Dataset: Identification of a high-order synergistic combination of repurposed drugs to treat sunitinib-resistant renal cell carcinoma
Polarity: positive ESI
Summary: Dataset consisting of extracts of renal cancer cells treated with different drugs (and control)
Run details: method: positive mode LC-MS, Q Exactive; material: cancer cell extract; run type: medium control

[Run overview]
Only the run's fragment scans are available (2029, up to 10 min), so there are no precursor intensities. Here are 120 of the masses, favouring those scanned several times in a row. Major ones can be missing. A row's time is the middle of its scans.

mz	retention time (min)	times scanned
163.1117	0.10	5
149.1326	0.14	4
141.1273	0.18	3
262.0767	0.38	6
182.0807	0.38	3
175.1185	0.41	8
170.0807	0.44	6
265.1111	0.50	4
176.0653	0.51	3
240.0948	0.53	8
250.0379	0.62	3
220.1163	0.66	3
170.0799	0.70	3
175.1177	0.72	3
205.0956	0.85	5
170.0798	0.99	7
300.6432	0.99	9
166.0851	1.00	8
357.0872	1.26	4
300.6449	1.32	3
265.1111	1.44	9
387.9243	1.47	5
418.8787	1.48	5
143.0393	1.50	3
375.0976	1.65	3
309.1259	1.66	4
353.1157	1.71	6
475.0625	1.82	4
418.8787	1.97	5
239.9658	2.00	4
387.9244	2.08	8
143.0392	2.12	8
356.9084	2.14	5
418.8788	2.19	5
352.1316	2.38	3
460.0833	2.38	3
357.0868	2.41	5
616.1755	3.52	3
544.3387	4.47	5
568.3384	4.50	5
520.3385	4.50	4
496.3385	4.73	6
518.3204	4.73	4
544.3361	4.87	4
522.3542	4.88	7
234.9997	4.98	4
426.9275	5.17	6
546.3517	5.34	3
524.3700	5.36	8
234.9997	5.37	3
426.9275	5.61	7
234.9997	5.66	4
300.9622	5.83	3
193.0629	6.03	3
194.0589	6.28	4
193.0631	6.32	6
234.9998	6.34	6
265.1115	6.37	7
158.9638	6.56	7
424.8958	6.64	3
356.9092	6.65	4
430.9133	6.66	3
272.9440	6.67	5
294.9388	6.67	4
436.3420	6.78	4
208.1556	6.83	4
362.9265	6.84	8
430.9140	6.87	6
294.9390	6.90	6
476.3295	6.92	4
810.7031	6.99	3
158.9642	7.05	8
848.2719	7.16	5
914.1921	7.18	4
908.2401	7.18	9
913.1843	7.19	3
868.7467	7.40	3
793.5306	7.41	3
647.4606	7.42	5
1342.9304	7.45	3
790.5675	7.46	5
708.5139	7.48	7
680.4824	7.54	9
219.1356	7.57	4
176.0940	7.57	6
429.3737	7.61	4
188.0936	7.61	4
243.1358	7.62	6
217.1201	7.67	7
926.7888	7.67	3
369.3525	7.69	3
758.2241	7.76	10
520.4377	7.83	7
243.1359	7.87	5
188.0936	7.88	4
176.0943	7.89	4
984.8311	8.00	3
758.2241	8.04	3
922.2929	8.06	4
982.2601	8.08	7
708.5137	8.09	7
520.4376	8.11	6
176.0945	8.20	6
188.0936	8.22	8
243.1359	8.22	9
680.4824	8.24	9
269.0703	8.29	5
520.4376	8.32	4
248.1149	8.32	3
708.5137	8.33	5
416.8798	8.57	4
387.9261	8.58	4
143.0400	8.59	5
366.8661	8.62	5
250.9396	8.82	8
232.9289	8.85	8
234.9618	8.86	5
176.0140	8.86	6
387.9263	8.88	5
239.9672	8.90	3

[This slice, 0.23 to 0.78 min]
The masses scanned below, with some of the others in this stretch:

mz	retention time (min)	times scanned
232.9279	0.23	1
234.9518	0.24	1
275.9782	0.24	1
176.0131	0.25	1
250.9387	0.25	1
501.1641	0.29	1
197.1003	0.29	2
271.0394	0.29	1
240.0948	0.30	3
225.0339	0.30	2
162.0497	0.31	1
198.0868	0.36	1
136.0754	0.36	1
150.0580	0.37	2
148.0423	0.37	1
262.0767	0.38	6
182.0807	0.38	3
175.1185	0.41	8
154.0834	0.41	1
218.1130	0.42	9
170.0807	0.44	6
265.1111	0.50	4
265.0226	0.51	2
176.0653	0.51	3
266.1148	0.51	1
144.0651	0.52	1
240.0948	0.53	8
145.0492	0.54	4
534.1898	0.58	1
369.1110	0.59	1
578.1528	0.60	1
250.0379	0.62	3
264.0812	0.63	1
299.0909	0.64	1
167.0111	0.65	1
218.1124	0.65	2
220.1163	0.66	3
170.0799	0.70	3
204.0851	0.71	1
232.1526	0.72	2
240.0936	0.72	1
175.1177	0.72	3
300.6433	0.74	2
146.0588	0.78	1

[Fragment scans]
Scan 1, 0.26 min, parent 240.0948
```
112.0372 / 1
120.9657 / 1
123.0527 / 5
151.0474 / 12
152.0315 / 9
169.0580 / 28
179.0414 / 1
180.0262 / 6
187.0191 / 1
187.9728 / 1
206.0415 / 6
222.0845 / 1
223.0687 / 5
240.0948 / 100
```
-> [M+Na]+ of C8H15N3O4: Alanyl-l-glutamine, CC(N)C(=O)NC(CCC(N)=O)C(=O)O, or an isomer much like it. (p = 0.97). Likely class: Carboxylic acids and derivatives.
Peaks:
123.0527 C4H8N2NaO+
151.0474 C5H8N2NaO2+ (C3H7NO2 lost)
152.0315 C5H7NNaO3+ (C3H8N2O lost)
169.0580 C5H10N2NaO3+ (C3H5NO lost)
180.0262 C6H7NNaO4+ (C2H8N2 lost)
222.0845 C8H13N3NaO3+ (H2O lost)
223.0687 C8H12N2NaO4+ (NH3 lost)
240.0948 C8H15N3NaO4+ precursor

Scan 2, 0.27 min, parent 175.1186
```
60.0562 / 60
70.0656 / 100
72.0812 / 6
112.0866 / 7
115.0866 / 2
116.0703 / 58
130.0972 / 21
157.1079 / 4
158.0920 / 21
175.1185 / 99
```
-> Neutral formula C6H14N4O2 ([M+H]+); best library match Arginine, SMILES N=C(N)NCCCC(N)C(=O)O. Belongs to Organic acids and derivatives > Carboxylic acids and derivatives.
Peaks:
70.0656 C4H8N+
72.0812 C4H10N+
112.0866 C5H10N3+ (CH5NO2 lost)
115.0866 C5H11N2O+ (CH4N2O lost)
116.0703 C5H10NO2+ from *CCCC(N)C(=O)O
130.0972 C5H12N3O+ (CH3NO lost)
157.1079 C6H13N4O+ (H2O lost)
158.0920 C6H12N3O2+ (NH3 lost)
175.1185 C6H15N4O2+ precursor

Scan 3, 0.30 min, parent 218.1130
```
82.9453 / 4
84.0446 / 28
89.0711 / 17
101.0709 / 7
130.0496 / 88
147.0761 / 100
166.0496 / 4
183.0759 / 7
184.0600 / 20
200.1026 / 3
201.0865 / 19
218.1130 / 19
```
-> Alanyl-l-glutamine, C8H15N3O4, [M+H]+, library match (level 2). SMILES CC(N)C(=O)NC(CCC(N)=O)C(=O)O. Belongs to Organic acids and derivatives / Carboxylic acids and derivatives.
Peaks:
84.0446 C4H6NO+
89.0711 C3H9N2O+
101.0709 C4H9N2O+
130.0496 C5H8NO3+ from *C(CCC(N)=O)C(=O)O
147.0761 C5H11N2O3+ (C3H5NO lost)
183.0759 C8H11N2O3+ (H2O + NH3 lost)
201.0865 C8H13N2O4+ (NH3 lost)
218.1130 C8H16N3O4+ precursor

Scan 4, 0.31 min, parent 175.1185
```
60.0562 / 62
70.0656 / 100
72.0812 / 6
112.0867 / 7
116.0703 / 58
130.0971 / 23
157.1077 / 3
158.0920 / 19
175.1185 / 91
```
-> C6H14N4O2, seen as [M+H]+. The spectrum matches Arginine, N=C(N)NCCCC(N)C(=O)O (MSI level 2). Stereochemistry is not determined. (Organic acids and derivatives / Carboxylic acids and derivatives).
Peaks:
70.0656 C4H8N+
72.0812 C4H10N+
112.0867 C5H10N3+ (CH5NO2 lost)
116.0703 C5H10NO2+ from *CCCC(N)C(=O)O
130.0971 C5H12N3O+ (CH3NO lost)
157.1077 C6H13N4O+ (H2O lost)
158.0920 C6H12N3O2+ (NH3 lost)
175.1185 C6H15N4O2+ precursor

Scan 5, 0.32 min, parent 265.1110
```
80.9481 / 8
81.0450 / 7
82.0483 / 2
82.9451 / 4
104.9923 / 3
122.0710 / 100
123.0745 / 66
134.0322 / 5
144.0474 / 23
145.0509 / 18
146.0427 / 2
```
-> Composition C12H17N4OS+; not identified further. (p = 1.00). Likely class: Diazines.
Peaks:
81.0450 C4H5N2+
122.0710 C6H8N3+
144.0474 C6H10NOS+
145.0509 C7H5N4+

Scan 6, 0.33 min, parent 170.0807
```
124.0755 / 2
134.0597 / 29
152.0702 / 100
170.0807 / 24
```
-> pyridoxine, Cc1ncc(CO)c(CO)c1O; C8H11NO3, [M+H]+. No standard was run. (p = 0.91). Likely class: Pyridines and derivatives.
Peaks:
134.0597 C8H8NO+ (2 H2O lost)
152.0702 C8H10NO2+ (H2O lost)
170.0807 C8H12NO3+ precursor
Ranked candidates for C8H11NO3 [M+H]+:
pyridoxine, Cc1ncc(CO)c(CO)c1O (0.91)
something else (0.09)

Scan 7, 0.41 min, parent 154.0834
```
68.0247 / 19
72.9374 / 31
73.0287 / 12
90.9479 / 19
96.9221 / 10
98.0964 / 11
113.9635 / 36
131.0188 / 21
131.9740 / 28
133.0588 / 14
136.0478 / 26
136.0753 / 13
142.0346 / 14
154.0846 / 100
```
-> Low-mass fragments fit 98.0964 C6H12N+, 73.0287 C3H5O2+.

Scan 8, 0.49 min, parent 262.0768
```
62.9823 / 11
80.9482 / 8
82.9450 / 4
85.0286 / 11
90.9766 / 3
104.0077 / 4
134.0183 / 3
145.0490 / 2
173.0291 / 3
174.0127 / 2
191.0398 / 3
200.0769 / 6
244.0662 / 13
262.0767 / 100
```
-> This mass peaks at the same time as that of scan 1, and the two masses fit one molecule, C8H15N3O4, as [M+Na]+ there and [M+2Na-H]+ here. Going by this scan only: Losses from the precursor: H2O to 244.0662.

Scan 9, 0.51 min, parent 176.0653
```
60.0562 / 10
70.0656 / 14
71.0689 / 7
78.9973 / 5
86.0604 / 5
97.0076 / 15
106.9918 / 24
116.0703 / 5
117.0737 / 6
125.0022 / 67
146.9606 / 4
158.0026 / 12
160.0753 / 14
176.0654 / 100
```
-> Unknown.

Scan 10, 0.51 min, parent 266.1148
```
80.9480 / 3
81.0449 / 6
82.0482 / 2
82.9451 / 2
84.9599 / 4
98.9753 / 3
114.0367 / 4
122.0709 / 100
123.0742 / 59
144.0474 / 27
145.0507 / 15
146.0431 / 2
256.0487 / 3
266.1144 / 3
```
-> [M]+ of C12H17N4OS, probably Thiamine, Cc1ncc(C[n+]2csc(CCO)c2C)c(N)n1. (p = 0.80) Likely class: Diazines. What was isolated is the M+1 isotope of that ion.

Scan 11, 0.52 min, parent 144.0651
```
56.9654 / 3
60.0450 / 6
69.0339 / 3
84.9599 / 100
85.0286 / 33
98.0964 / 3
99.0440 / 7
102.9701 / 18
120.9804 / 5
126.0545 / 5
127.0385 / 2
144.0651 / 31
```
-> Best ion formula, uncertain: C6H10NO3+. The call may need more than this one scan. Some main peaks are unassigned, so the spectrum may be mixed.

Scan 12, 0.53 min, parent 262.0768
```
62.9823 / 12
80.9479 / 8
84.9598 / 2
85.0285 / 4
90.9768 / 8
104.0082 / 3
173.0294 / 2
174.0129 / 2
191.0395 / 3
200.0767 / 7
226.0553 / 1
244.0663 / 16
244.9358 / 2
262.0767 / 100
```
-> This mass peaks at the same time as that of scan 1, and together they fit one molecule, C8H15N3O4, as [M+Na]+ there and [M+2Na-H]+ here. From this scan alone: Losses from the precursor: H2O to 244.0663.

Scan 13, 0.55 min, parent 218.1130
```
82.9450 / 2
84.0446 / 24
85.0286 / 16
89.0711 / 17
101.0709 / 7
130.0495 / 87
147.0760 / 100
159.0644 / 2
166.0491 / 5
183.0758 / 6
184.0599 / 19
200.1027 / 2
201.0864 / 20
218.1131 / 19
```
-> Tentatively Alanyl-l-glutamine, CC(N)C(=O)NC(CCC(N)=O)C(=O)O or a related isomer (C8H15N3O4, [M+H]+). (p = 0.65). Likely class: Carboxylic acids and derivatives.
Peaks:
84.0446 C4H6NO+
85.0286 C4H5O2+
89.0711 C3H9N2O+
101.0709 C4H9N2O+
130.0495 C5H8NO3+ (C3H8N2O lost)
147.0760 C5H11N2O3+ (C3H5NO lost)
183.0758 C8H11N2O3+ (H2O + NH3 lost)
201.0864 C8H13N2O4+ (NH3 lost)
218.1131 C8H16N3O4+ precursor

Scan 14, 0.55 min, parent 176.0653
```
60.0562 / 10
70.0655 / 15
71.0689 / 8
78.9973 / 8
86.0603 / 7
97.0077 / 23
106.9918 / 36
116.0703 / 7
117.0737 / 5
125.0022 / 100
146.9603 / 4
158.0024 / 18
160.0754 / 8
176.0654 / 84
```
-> Unassigned.

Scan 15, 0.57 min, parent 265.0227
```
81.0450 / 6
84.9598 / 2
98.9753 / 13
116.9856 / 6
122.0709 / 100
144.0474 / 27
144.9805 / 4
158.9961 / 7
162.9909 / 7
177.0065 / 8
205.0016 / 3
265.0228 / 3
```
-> Low-mass fragments fit 81.0450 C4H5N2+.

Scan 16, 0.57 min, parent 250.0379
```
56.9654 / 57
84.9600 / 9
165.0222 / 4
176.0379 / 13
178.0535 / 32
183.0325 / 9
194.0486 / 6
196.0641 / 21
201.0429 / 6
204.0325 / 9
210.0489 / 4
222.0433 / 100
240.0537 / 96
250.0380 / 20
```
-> Probably not a sample metabolite as such: calcium adduct ion, CaC10H12NO4+. (p = 0.94)

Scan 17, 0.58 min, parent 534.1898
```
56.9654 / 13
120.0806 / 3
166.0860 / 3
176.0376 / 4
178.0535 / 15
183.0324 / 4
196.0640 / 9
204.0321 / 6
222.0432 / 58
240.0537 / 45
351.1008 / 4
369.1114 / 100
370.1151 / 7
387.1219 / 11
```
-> Tentative formulas, best first: C25H32N3O8S+ 0.14.

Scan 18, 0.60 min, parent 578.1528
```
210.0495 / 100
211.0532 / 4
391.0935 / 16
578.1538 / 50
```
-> Tentative formulas, best first: C23H32NO14S+ 0.83.

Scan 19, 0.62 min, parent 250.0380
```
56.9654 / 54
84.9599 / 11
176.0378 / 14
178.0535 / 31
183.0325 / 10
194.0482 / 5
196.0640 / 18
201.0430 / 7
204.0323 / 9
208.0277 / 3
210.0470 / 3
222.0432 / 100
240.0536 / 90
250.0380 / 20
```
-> Probably not a sample metabolite as such: calcium adduct ion, CaC10H12NO4+. (p = 0.94)

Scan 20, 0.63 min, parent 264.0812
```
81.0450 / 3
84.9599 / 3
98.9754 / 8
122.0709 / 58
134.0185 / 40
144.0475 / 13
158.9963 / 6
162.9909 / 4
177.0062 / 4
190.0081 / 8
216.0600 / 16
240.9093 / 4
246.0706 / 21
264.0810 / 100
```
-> Losses from the precursor: H2O to 246.0706. Low-mass fragments fit 122.0709 C6H8N3+, 81.0450 C4H5N2+.

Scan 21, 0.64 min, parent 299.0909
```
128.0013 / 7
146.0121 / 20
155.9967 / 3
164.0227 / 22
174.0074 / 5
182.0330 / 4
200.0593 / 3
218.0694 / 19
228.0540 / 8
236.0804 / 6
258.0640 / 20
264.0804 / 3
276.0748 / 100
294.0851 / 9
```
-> Reads as metal adduct ion. (p = 0.68)

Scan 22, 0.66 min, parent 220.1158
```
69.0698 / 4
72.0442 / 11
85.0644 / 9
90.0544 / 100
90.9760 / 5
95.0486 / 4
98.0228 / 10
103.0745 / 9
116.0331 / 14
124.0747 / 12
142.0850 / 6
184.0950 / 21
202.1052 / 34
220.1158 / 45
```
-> Losses from the precursor: H2O to 202.1052, 2 H2O to 184.0950. Low-mass fragments fit 90.0544 C3H8NO2+, 85.0644 C5H9O+, 72.0442 C3H6NO+.

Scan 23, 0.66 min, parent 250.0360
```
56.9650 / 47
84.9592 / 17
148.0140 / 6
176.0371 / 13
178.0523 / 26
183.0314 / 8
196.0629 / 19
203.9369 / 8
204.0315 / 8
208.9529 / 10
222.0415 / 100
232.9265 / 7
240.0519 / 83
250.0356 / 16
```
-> Probably not a sample metabolite as such: calcium adduct ion, CaC10H12NO4+. (p = 0.94)

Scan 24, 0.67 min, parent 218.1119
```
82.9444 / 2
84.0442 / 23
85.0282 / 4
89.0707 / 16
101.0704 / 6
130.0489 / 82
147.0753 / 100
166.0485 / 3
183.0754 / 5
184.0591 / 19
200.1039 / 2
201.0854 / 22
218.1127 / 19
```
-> Tentatively Alanyl-l-glutamine, CC(N)C(=O)NC(CCC(N)=O)C(=O)O or a related isomer (C8H15N3O4, [M+H]+). (p = 0.65). Likely class: Carboxylic acids and derivatives.
Peaks:
84.0442 C4H6NO+
89.0707 C3H9N2O+
101.0704 C4H9N2O+
130.0489 C5H8NO3+ (C3H8N2O lost)
147.0753 C5H11N2O3+ (C3H5NO lost)
183.0754 C8H11N2O3+ (H2O + NH3 lost)
218.1127 C8H16N3O4+ precursor

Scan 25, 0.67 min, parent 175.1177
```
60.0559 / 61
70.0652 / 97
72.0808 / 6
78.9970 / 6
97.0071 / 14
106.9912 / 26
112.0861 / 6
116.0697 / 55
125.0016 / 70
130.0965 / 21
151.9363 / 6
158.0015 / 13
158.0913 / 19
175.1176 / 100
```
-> [M+H]+ of C6H14N4O2; best candidate, uncertain: Arginine, NC(N)=NCCCC(N)C(=O)O. (p = 0.65). Likely class: Carboxylic acids and derivatives.
Peaks:
70.0652 C4H8N+
72.0808 C4H10N+
112.0861 C5H10N3+ (CH5NO2 lost)
116.0697 C5H10NO2+ (CH5N3 lost)
130.0965 C5H12N3O+ (CH3NO lost)
158.0913 C6H12N3O2+ (NH3 lost)
175.1176 C6H15N4O2+ precursor
Ranked candidates for C6H14N4O2 [M+H]+:
Arginine, NC(N)=NCCCC(N)C(=O)O (0.65)
something else (0.35)

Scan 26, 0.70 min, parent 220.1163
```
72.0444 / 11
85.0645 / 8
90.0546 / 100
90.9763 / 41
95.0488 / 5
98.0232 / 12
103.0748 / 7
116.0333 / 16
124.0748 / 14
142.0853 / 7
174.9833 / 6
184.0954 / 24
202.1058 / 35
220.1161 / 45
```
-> [M+H]+ of C9H17NO5, probably pantothenic acid, CC(C)(CO)C(O)C(=O)NCCC(=O)O. (p = 0.84). Likely class: Organooxygen compounds.
Peaks:
72.0444 C3H6NO+
85.0645 C5H9O+
90.0546 C3H8NO2+
95.0488 C6H7O+
98.0232 C4H4NO2+
103.0748 C5H11O2+ from *C(O)C(C)(C)CO
116.0333 C4H6NO3+ from *C(=O)NCCC(=O)O
124.0748 C7H10NO+
142.0853 C7H12NO2+ (C2H6O3 lost)
220.1161 C9H18NO5+ precursor
Ranked candidates for C9H17NO5 [M+H]+:
pantothenic acid, CC(C)(CO)C(O)C(=O)NCCC(=O)O (0.84)
something else (0.16)

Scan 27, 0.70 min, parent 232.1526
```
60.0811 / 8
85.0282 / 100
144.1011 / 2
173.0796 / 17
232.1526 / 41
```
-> Best ion formula, uncertain: C11H22NO4+. A better scan would help confirm this. (p = 0.55).
Peaks:
60.0811 C3H10N+
85.0282 C4H5O2+
173.0796 C8H13O4+ (C3H9N lost)
232.1526 C11H22NO4+ precursor

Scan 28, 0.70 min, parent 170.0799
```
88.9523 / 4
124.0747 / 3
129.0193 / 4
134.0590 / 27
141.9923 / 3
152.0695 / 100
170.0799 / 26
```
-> Losses from the precursor: H2O to 152.0695, 2 H2O to 134.0590.

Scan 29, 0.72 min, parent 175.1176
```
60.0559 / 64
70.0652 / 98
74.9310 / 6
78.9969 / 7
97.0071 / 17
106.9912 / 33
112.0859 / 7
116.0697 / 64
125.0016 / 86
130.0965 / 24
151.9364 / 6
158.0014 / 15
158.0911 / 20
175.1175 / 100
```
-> [M+H]+ of C6H14N4O2; best candidate, uncertain: Arginine, NC(N)=NCCCC(N)C(=O)O. (p = 0.65). Likely class: Carboxylic acids and derivatives.
Peaks:
70.0652 C4H8N+
112.0859 C5H10N3+ (CH5NO2 lost)
116.0697 C5H10NO2+ (CH5N3 lost)
130.0965 C5H12N3O+ (CH3NO lost)
158.0911 C6H12N3O2+ (NH3 lost)
175.1175 C6H15N4O2+ precursor
Ranked candidates for C6H14N4O2 [M+H]+:
Arginine, NC(N)=NCCCC(N)C(=O)O (0.65)
something else (0.35)

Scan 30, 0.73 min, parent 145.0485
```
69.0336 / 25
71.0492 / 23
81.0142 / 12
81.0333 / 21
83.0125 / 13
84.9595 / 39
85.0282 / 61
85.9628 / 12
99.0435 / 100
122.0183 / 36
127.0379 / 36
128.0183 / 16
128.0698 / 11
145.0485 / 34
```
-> Best ion formula, uncertain: C6H9O4+. (p = 0.88).
Peaks:
69.0336 C4H5O+ (C2H4O3 lost)
71.0492 C4H7O+ (C2H2O3 lost)
81.0333 C5H5O+ (CH2O2 + H2O lost)
83.0125 C4H3O2+ (C2H6O2 lost)
85.0282 C4H5O2+ (C2H4O2 lost)
99.0435 C5H7O2+ (CH2O2 lost)
127.0379 C6H7O3+ (H2O lost)
145.0485 C6H9O4+ precursor

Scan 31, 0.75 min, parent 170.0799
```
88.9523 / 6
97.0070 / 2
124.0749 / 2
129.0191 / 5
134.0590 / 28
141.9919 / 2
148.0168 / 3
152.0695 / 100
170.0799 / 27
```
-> Losses from the precursor: H2O to 152.0695, 2 H2O to 134.0590.

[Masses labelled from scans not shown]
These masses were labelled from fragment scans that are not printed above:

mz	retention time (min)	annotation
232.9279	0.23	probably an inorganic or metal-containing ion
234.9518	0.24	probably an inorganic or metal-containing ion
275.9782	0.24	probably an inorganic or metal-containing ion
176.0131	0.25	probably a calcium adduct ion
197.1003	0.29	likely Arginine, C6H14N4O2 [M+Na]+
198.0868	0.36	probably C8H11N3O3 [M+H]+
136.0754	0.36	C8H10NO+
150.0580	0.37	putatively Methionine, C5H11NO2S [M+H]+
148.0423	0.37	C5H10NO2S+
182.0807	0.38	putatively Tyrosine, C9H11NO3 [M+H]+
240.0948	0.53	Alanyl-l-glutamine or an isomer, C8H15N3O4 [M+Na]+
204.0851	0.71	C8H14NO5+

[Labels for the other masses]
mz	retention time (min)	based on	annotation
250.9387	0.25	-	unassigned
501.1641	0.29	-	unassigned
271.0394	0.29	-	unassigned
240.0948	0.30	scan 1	Alanyl-l-glutamine or an isomer, C8H15N3O4 [M+Na]+
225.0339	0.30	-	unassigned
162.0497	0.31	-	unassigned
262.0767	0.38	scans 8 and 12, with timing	probably [M+2Na-H]+ of the molecule that gives 240.0948 (Alanyl-l-glutamine or an isomer)
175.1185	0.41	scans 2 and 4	putatively Arginine, C6H14N4O2 [M+H]+
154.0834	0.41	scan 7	unassigned
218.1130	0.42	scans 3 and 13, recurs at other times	putatively Alanyl-l-glutamine, C8H15N3O4 [M+H]+ (perhaps background, or a peak's tail)
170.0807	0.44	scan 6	pyridoxine, C8H11NO3 [M+H]+
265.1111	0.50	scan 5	C12H17N4OS+
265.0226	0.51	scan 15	unassigned
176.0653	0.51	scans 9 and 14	unassigned
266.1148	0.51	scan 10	perhaps an isotope peak of C12H17N4OS+
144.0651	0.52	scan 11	tentatively C6H10NO3+ (the spectrum may be mixed)
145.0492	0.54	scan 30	tentatively C6H9O4+
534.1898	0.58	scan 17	unassigned
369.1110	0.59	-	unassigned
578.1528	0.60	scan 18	unassigned
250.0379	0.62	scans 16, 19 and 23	probably a calcium adduct ion
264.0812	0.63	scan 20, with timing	probably [M+2Na-H]+ of the molecule that gives 220.1163 (likely pantothenic acid)
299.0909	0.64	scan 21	probably a metal adduct ion
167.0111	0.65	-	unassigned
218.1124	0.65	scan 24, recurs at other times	tentatively Alanyl-l-glutamine or an isomer, C8H15N3O4 [M+H]+ (perhaps background, or a peak's tail)
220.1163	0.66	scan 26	likely pantothenic acid, C9H17NO5 [M+H]+
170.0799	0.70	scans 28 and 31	unassigned
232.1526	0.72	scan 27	tentatively C11H22NO4+
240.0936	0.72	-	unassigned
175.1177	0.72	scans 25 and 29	tentatively Arginine, C6H14N4O2 [M+H]+
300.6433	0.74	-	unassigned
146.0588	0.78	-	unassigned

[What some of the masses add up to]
- At 0.30 min, 2 masses probably come from one molecule, Alanyl-l-glutamine or an isomer (C8H15N3O4): 240.0948 [M+Na]+ and 262.0767 [M+2Na-H]+.
- At 0.66 min, 2 masses probably come from one molecule, likely pantothenic acid (C9H17NO5): 220.1163 [M+H]+ and 264.0812 [M+2Na-H]+.